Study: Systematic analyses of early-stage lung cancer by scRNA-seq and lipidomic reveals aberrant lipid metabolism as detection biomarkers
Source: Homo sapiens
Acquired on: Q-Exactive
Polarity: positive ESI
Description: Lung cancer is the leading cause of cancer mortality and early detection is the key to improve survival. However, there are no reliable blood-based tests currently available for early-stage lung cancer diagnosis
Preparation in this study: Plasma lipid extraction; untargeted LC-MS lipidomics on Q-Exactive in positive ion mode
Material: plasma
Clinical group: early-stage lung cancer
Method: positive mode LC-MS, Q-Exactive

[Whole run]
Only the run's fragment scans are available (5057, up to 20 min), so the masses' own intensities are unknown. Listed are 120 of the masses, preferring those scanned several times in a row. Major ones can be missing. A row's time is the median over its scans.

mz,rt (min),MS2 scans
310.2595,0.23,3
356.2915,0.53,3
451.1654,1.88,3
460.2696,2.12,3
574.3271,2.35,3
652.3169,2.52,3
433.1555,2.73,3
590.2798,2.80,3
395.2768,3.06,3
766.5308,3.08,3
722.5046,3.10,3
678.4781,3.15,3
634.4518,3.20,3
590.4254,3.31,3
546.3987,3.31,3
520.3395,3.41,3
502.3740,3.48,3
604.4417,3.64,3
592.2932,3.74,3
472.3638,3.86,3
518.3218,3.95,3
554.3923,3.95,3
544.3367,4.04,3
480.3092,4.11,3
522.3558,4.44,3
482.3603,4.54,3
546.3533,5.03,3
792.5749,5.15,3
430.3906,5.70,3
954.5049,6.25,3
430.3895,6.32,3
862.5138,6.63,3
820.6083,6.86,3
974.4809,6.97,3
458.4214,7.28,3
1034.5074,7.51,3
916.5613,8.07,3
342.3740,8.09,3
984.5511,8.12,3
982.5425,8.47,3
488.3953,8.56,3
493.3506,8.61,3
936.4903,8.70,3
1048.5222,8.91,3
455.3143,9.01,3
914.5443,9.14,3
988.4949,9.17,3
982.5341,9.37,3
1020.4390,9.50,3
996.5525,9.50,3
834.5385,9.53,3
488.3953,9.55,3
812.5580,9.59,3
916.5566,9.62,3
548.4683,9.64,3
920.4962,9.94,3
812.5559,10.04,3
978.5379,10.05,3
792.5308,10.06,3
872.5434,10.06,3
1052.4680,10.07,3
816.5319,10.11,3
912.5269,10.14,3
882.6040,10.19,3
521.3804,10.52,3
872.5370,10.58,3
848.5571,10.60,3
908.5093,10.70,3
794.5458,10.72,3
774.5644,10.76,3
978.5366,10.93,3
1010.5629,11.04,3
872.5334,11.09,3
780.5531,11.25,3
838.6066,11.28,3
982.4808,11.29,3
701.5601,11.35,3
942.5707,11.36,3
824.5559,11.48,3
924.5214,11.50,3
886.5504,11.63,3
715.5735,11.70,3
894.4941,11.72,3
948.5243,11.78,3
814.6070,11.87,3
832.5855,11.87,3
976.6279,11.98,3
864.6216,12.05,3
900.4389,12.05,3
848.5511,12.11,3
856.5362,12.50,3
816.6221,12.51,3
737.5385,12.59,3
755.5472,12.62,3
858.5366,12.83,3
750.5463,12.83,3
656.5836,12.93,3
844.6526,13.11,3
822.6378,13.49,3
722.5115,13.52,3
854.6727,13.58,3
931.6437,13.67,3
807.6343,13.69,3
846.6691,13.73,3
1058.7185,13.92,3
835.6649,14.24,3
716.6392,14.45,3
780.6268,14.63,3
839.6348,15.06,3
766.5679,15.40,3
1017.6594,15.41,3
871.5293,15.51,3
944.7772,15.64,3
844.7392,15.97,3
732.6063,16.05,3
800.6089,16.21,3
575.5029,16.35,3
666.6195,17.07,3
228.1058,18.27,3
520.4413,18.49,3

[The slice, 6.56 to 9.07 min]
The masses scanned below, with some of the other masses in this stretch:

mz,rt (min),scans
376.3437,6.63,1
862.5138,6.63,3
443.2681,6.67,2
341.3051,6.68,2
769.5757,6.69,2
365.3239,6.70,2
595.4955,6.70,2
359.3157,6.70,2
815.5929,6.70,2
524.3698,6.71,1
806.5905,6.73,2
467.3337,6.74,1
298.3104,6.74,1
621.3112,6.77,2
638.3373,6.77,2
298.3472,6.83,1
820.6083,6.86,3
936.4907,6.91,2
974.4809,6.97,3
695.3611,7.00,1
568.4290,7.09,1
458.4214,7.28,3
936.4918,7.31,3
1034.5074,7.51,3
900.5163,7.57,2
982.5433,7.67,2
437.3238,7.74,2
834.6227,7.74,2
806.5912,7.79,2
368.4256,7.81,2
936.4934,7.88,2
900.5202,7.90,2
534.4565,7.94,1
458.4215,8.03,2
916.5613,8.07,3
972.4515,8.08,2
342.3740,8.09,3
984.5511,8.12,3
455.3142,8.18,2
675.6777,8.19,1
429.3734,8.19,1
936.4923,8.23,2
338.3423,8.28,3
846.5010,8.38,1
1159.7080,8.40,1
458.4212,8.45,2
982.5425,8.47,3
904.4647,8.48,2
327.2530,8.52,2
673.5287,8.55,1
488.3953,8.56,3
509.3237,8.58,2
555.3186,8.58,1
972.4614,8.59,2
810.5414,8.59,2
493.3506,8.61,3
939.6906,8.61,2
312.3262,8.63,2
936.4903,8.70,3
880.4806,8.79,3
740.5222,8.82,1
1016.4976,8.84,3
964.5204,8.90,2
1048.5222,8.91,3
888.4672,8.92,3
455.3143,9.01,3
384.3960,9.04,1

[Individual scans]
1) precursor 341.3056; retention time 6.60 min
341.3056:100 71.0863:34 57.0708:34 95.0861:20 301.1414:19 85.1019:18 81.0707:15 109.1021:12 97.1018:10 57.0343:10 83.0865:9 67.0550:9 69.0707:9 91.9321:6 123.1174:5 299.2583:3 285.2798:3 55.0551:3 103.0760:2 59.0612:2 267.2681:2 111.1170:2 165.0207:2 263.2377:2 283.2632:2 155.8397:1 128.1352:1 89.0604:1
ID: The ion is C21H41O3+. Estimated probability 1.00.
Peak formulas, by exact mass:
  341.3056 C21H41O3+ (precursor)
  299.2583 C18H35O3+
  285.2798 C18H37O2+
  283.2632 C18H35O2+
  267.2681 C18H35O+
  263.2377 C18H31O+
  123.1174 C9H15+
  111.1170 C8H15+
  109.1021 C8H13+
  103.0760 C5H11O2+
  97.1018 C7H13+
  95.0861 C7H11+
  85.1019 C6H13+
  83.0865 C6H11+
  81.0707 C6H9+
  71.0863 C5H11+
  69.0707 C5H9+
  67.0550 C5H7+
  57.0708 C4H9+
  57.0343 C3H5O+
  55.0551 C4H7+

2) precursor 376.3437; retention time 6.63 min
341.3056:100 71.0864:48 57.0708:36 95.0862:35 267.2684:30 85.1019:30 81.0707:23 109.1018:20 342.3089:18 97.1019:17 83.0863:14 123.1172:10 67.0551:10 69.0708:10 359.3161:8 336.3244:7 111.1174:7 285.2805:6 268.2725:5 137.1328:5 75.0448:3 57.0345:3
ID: [M+NH4]+ of C21H42O4. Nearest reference: MG 18:0; the fit is partial.
Peak formulas, by exact mass:
  341.3056 C21H41O3+
  285.2805 C18H37O2+
  267.2684 C18H35O+
  137.1328 C10H17+
  123.1172 C9H15+
  111.1174 C8H15+
  109.1018 C8H13+
  97.1019 C7H13+
  95.0862 C7H11+
  85.1019 C6H13+
  83.0863 C6H11+
  81.0707 C6H9+
  75.0448 C3H7O2+
  71.0864 C5H11+

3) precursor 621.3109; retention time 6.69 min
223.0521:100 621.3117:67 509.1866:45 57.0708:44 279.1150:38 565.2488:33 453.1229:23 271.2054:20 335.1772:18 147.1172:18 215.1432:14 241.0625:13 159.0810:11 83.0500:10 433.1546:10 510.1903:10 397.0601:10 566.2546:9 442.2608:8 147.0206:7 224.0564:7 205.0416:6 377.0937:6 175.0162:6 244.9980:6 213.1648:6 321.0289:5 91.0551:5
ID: The ion is C33H51O7P2+. Estimated probability 0.98. Class: Benzene and substituted derivatives.
Peak formulas, by exact mass:
  621.3117 C33H51O7P2+ (precursor)
  565.2488 C29H43O7P2+
  509.1866 C25H35O7P2+
  453.1229 C21H27O7P2+
  433.1546 C19H31O7P2+
  397.0601 C17H19O7P2+
  377.0937 C15H23O7P2+
  321.0289 C11H15O7P2+
  244.9980 C5H11O7P2+
  241.0625 C11H14O4P+
  215.1432 C15H19O+
  213.1648 C16H21+
  175.0162 C6H8O4P+
  159.0810 C11H11O+
  147.1172 C11H15+
  147.0206 C5H8O3P+
  91.0551 C7H7+
  83.0500 C5H7O+
  57.0708 C4H9+

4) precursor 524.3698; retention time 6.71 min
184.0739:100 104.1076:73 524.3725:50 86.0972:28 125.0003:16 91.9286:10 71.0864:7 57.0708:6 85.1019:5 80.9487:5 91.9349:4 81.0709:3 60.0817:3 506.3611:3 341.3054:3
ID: Level 3: LPC 18:0 | C26H54NO7P | [M+H]+.
Peak formulas, by exact mass:
  524.3725 C26H55NO7P+ (precursor)
  125.0003 C2H6O4P+
  104.1076 C5H14NO+
  86.0972 C5H12N+
  85.1019 C6H13+
  71.0864 C5H11+
  57.0708 C4H9+

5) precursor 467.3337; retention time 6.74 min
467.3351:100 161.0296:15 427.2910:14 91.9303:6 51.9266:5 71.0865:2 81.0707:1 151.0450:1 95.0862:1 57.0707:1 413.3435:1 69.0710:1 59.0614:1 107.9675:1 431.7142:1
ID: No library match. Formula: undetermined. Fragments with one fitting formula: 95.0862 C7H11+, 81.0707 C6H9+, 71.0865 C5H11+, 69.0710 C5H9+, 59.0614 C2H7N2+, 57.0707 C4H9+.

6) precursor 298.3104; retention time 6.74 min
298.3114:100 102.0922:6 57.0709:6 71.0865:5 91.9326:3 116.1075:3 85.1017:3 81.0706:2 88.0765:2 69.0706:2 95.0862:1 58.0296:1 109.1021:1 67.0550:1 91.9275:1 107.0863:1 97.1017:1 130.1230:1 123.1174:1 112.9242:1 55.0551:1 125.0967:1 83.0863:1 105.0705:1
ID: C19H40NO+; most likely C19H39NO as [M+H]+. No structure assigned. Estimated probability 0.97.
Peak formulas, by exact mass:
  298.3114 C19H40NO+ (precursor)
  130.1230 C7H16NO+
  125.0967 C8H13O+
  123.1174 C9H15+
  116.1075 C6H14NO+
  109.1021 C8H13+
  107.0863 C8H11+
  102.0922 C5H12NO+
  97.1017 C7H13+
  95.0862 C7H11+
  88.0765 C4H10NO+
  85.1017 C6H13+
  83.0863 C6H11+
  81.0706 C6H9+
  71.0865 C5H11+
  69.0706 C5H9+
  67.0550 C5H7+
  58.0296 C2H4NO+
  57.0709 C4H9+
  55.0551 C4H7+
Candidates for C19H39NO [M+H]+, with the chance of each:
  N-methyloctadecanamide, CCCCCCCCCCCCCCCCCC(=O)NC 0.49
  nonadecanamide, CCCCCCCCCCCCCCCCCCC(N)=O 0.07
  other 0.44

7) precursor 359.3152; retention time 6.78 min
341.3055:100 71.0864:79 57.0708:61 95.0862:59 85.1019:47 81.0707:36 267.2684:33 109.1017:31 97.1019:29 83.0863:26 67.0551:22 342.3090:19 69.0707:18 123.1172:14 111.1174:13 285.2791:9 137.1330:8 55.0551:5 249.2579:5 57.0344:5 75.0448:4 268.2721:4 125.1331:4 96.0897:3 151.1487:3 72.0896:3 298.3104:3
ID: Comes out with scan 2, and together they fit one molecule, C21H42O4, as [M+NH4]+ there and [M+H]+ here. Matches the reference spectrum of MG 18:0: C21H42O4, ion [M+H]+.
Peak formulas, by exact mass:
  341.3055 C21H41O3+
  285.2791 C18H37O2+
  267.2684 C18H35O+
  249.2579 C18H33+
  151.1487 C11H19+
  137.1330 C10H17+
  125.1331 C9H17+
  123.1172 C9H15+
  111.1174 C8H15+
  109.1017 C8H13+
  97.1019 C7H13+
  95.0862 C7H11+
  85.1019 C6H13+
  83.0863 C6H11+
  81.0707 C6H9+
  75.0448 C3H7O2+
  71.0864 C5H11+
  69.0707 C5H9+
  67.0551 C5H7+
  57.0708 C4H9+
  57.0344 C3H5O+
  55.0551 C4H7+

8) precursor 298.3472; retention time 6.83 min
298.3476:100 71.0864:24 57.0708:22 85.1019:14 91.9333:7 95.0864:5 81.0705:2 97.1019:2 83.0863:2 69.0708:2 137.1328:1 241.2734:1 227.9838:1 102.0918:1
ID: The ion is C20H44N+. Estimated probability 1.00.
Peak formulas, by exact mass:
  298.3476 C20H44N+ (precursor)
  97.1019 C7H13+
  85.1019 C6H13+
  83.0863 C6H11+
  71.0864 C5H11+
  69.0708 C5H9+
  57.0708 C4H9+

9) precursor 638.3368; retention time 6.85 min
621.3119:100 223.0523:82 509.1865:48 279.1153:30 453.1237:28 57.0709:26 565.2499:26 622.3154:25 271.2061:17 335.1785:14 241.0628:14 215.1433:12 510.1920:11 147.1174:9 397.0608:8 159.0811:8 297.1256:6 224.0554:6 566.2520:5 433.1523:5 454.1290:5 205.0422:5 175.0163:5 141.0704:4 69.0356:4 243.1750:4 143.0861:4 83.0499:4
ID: Tentatively CC(C)(C)c1ccc(OP2OCC3(CO2)COP(=O)(Oc2ccc(C(C)(C)C)cc2C(C)(C)C)OC3)c(C(C)(C)C)c1 (C33H50O7P2, [M+NH4]+). Estimated probability 0.55.
Peak formulas, by exact mass:
  621.3119 C33H51O7P2+
  565.2499 C29H43O7P2+
  509.1865 C25H35O7P2+
  453.1237 C21H27O7P2+
  397.0608 C17H19O7P2+
  297.1256 C15H22O4P+
  271.2061 C19H27O+
  241.0628 C11H14O4P+
  215.1433 C15H19O+
  175.0163 C6H8O4P+
  159.0811 C11H11O+
  147.1174 C11H15+
  141.0704 C11H9+
  57.0709 C4H9+
Candidates for C33H50O7P2 [M+NH4]+, with the chance of each:
  CC(C)(C)c1ccc(OP2OCC3(CO2)COP(=O)(Oc2ccc(C(C)(C)C)cc2C(C)(C)C)OC3)c(C(C)(C)C)c1 0.55
  other 0.45

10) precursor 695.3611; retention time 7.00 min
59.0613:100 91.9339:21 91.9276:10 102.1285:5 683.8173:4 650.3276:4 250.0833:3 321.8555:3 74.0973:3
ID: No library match. Formula: undetermined. Fragments with one fitting formula: 102.1285 C6H16N+, 59.0613 C2H7N2+.

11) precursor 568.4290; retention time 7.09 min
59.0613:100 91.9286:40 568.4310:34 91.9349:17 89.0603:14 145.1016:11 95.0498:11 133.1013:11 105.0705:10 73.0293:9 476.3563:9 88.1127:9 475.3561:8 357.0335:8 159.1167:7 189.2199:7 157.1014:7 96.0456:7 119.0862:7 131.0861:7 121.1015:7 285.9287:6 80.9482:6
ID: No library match. Formula: undetermined. Fragments with one fitting formula: 157.1014 C12H13+, 145.1016 C11H13+, 133.1013 C10H13+, 131.0861 C10H11+, 121.1015 C9H13+, 119.0862 C9H11+, 105.0705 C8H9+, 96.0456 C5H6NO+, 89.0603 C4H9O2+, 88.1127 C5H14N+, 73.0293 C3H5O2+, 59.0613 C2H7N2+.

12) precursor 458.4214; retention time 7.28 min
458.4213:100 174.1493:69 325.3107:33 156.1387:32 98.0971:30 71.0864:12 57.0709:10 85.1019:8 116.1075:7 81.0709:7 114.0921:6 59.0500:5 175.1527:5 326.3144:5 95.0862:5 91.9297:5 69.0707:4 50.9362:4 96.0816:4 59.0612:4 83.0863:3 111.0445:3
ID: The ion is C27H56NO4+. Estimated probability 0.97.
Peak formulas, by exact mass:
  458.4213 C27H56NO4+ (precursor)
  325.3107 C21H41O2+
  174.1493 C9H20NO2+
  156.1387 C9H18NO+
  116.1075 C6H14NO+
  114.0921 C6H12NO+
  111.0445 C6H7O2+
  98.0971 C6H12N+
  96.0816 C6H10N+
  95.0862 C7H11+
  85.1019 C6H13+
  83.0863 C6H11+
  81.0709 C6H9+
  71.0864 C5H11+
  69.0707 C5H9+
  59.0500 C3H7O+
  57.0709 C4H9+
Candidates for C27H55NO4 [M+H]+, with the chance of each:
  CCCCCCCCCCCCCCCCCC(=O)OC(C)CN(CC(C)O)CC(C)O (in silico) 0.12
  other 0.88

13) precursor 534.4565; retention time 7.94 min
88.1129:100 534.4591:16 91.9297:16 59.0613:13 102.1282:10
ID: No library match. Formula: undetermined. Fragments with one fitting formula: 102.1282 C6H16N+, 88.1129 C5H14N+, 59.0613 C2H7N2+.

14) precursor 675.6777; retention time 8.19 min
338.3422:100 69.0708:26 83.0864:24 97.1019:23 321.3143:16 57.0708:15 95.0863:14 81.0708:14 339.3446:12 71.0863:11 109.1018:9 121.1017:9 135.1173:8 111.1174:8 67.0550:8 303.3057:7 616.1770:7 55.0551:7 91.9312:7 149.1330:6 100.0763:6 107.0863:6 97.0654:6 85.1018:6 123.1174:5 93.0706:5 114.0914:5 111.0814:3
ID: The ion is C44H87N2O2+. Estimated probability 0.99. Class: Fatty Acyls.
Peak formulas, by exact mass:
  338.3422 C22H44NO+
  303.3057 C22H39+
  149.1330 C11H17+
  135.1173 C10H15+
  123.1174 C9H15+
  121.1017 C9H13+
  114.0914 C6H12NO+
  111.1174 C8H15+
  109.1018 C8H13+
  107.0863 C8H11+
  100.0763 C5H10NO+
  97.1019 C7H13+
  97.0654 C6H9O+
  95.0863 C7H11+
  93.0706 C7H9+
  85.1018 C6H13+
  83.0864 C6H11+
  81.0708 C6H9+
  71.0863 C5H11+
  69.0708 C5H9+
  67.0550 C5H7+
  57.0708 C4H9+
  55.0551 C4H7+

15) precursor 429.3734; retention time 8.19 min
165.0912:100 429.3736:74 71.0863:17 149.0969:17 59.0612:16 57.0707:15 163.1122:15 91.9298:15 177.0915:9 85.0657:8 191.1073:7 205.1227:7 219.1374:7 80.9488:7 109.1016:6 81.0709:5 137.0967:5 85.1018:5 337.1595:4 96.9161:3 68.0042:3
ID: Best ion formula, uncertain: C29H49O2+. Estimated probability 0.84.
Peak formulas, by exact mass:
  429.3736 C29H49O2+ (precursor)
  205.1227 C13H17O2+
  191.1073 C12H15O2+
  177.0915 C11H13O2+
  165.0912 C10H13O2+
  163.1122 C11H15O+
  149.0969 C10H13O+
  137.0967 C9H13O+
  109.1016 C8H13+
  85.1018 C6H13+
  85.0657 C5H9O+
  81.0709 C6H9+
  71.0863 C5H11+
  57.0707 C4H9+

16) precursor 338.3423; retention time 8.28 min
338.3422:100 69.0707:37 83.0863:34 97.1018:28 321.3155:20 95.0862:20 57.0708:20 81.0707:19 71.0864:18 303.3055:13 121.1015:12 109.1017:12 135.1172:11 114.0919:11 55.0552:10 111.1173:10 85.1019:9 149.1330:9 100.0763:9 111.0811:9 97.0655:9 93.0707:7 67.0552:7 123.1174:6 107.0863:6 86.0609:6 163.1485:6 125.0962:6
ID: The ion is C22H44NO+. Estimated probability 1.00. Class: Fatty Acyls.
Peak formulas, by exact mass:
  338.3422 C22H44NO+ (precursor)
  321.3155 C22H41O+
  303.3055 C22H39+
  163.1485 C12H19+
  149.1330 C11H17+
  135.1172 C10H15+
  125.0962 C8H13O+
  123.1174 C9H15+
  121.1015 C9H13+
  114.0919 C6H12NO+
  111.1173 C8H15+
  111.0811 C7H11O+
  109.1017 C8H13+
  107.0863 C8H11+
  100.0763 C5H10NO+
  97.1018 C7H13+
  97.0655 C6H9O+
  95.0862 C7H11+
  93.0707 C7H9+
  86.0609 C4H8NO+
  85.1019 C6H13+
  83.0863 C6H11+
  81.0707 C6H9+
  71.0864 C5H11+
  69.0707 C5H9+
  67.0552 C5H7+
  57.0708 C4H9+
  55.0552 C4H7+

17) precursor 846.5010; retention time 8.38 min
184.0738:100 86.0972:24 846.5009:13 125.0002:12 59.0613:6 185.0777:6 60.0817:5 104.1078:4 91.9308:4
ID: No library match. Formula: undetermined. Fragments with one fitting formula: 86.0972 C5H12N+, 59.0613 C2H7N2+.

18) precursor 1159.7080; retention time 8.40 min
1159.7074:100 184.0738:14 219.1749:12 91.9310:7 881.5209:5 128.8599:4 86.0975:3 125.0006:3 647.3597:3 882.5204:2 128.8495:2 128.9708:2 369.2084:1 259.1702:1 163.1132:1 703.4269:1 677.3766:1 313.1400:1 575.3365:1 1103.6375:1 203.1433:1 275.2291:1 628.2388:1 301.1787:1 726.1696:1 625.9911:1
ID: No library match. Formula: undetermined. Fragments with one fitting formula: 163.1132 C11H15O+, 86.0975 C5H12N+.

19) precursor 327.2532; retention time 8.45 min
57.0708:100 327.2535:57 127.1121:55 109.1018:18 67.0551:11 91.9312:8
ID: The ion is C19H35O4+. May be an in-source fragment. Estimated probability 0.99.
Peak formulas, by exact mass:
  327.2535 C19H35O4+ (precursor)
  127.1121 C8H15O+
  109.1018 C8H13+
  67.0551 C5H7+
  57.0708 C4H9+

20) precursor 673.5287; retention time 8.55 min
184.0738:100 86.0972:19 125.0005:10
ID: Fragments are those of a sphingomyelin. Mass fits SM 32:2;O2, C37H73N2O6P, as [M+H]+.
Peak formulas, by exact mass:
  125.0005 C2H6O4P+
  86.0972 C5H12N+

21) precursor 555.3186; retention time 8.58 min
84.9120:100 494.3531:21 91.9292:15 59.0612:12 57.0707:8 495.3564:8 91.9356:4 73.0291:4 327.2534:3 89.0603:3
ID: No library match. Formula: undetermined. Fragments with one fitting formula: 59.0612 C2H7N2+, 57.0707 C4H9+.

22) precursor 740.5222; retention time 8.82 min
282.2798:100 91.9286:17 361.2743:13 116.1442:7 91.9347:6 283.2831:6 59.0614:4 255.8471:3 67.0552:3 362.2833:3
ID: Tentatively CCC=CCC=CCC=CCC=CCCCCCCC(=O)OCC(O)COP(=O)(O)OCCNC(=O)CCCCCCCCCCCCCCC or a related isomer (C41H74NO8P, [M+H]+). Estimated probability 0.53.
Peak formulas, by exact mass:
  361.2743 C23H37O3+
  282.2798 C18H36NO+
  116.1442 C7H18N+

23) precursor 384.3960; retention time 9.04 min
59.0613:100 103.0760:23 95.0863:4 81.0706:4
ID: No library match. Formula candidates: C23H50N3O+ 0.34. Fragments with one fitting formula: 59.0613 C2H7N2+.

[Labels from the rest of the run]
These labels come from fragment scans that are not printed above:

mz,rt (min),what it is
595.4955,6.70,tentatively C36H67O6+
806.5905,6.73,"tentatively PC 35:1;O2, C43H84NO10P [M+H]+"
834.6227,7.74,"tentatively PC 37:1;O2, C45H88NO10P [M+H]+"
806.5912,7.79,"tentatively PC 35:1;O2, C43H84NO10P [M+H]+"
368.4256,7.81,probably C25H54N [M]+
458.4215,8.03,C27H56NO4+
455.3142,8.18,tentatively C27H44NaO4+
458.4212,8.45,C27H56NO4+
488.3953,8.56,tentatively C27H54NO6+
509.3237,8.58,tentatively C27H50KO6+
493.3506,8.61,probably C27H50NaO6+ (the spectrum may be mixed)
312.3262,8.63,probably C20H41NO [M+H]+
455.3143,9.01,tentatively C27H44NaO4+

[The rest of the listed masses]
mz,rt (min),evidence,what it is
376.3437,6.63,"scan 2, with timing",probably [M+NH4]+ of the molecule that gives 359.3157 (putatively MG 18:0)
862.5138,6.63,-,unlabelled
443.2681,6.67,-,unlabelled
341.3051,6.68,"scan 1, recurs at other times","C21H41O3+ (perhaps background, or a peak's tail)"
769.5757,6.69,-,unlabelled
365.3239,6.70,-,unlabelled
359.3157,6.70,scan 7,"putatively MG 18:0, C21H42O4 [M+H]+"
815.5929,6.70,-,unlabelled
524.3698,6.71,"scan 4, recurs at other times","LPC 18:0, C26H54NO7P [M+H]+ (perhaps background, or a peak's tail)"
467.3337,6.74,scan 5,unlabelled
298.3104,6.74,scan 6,probably C19H39NO [M+H]+
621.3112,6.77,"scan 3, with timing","probably [M+H]+ of the molecule that gives 638.3373 (C33H50O7P2), usually a lab contaminant"
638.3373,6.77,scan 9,"tentatively CC(C)(C)c1ccc(OP2OCC3(CO2)COP(=O)(Oc2ccc(C(C)(C)C)cc2C(C)(C)C)OC3)c(C(C)(C)C)c1, C33H50O7P2 [M+NH4]+, usually a lab contaminant"
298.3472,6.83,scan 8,C20H44N+
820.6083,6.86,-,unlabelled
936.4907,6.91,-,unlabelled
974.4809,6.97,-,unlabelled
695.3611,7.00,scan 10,unlabelled
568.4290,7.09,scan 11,unlabelled
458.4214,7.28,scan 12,C27H56NO4+
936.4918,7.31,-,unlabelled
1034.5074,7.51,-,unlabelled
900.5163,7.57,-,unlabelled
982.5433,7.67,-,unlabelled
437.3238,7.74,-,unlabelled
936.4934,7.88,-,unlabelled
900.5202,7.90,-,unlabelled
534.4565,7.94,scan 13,unlabelled
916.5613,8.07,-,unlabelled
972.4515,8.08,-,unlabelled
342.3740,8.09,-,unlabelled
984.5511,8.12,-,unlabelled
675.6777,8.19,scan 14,C44H87N2O2+
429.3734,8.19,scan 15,tentatively C29H49O2+
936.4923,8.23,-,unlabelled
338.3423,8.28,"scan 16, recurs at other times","C22H44NO+ (perhaps background, or a peak's tail)"
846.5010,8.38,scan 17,unlabelled
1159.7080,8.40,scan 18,unlabelled
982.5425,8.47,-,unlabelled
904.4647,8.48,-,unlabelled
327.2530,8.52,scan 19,C19H35O4+
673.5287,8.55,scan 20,"SM 32:2;O2, C37H73N2O6P [M+H]+"
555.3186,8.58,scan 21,unlabelled
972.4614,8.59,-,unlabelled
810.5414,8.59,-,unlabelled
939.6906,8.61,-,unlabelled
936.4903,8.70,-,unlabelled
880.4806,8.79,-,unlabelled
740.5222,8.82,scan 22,"tentatively CCC=CCC=CCC=CCC=CCCCCCCC(=O)OCC(O)COP(=O)(O)OCCNC(=O)CCCCCCCCCCCCCCC or an isomer, C41H74NO8P [M+H]+"
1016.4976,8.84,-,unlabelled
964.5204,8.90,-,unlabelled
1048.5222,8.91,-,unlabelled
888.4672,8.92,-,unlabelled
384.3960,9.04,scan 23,unlabelled

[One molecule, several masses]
- At 6.70 min, 2 masses probably come from one molecule, putatively MG 18:0 (C21H42O4): 359.3157 [M+H]+ and 376.3437 [M+NH4]+.
- At 6.77 min, 2 masses probably come from one molecule, tentatively CC(C)(C)c1ccc(OP2OCC3(CO2)COP(=O)(Oc2ccc(C(C)(C)C)cc2C(C)(C)C)OC3)c(C(C)(C)C)c1 (C33H50O7P2), usually a lab contaminant: 638.3373 [M+NH4]+ and 621.3112 [M+H]+.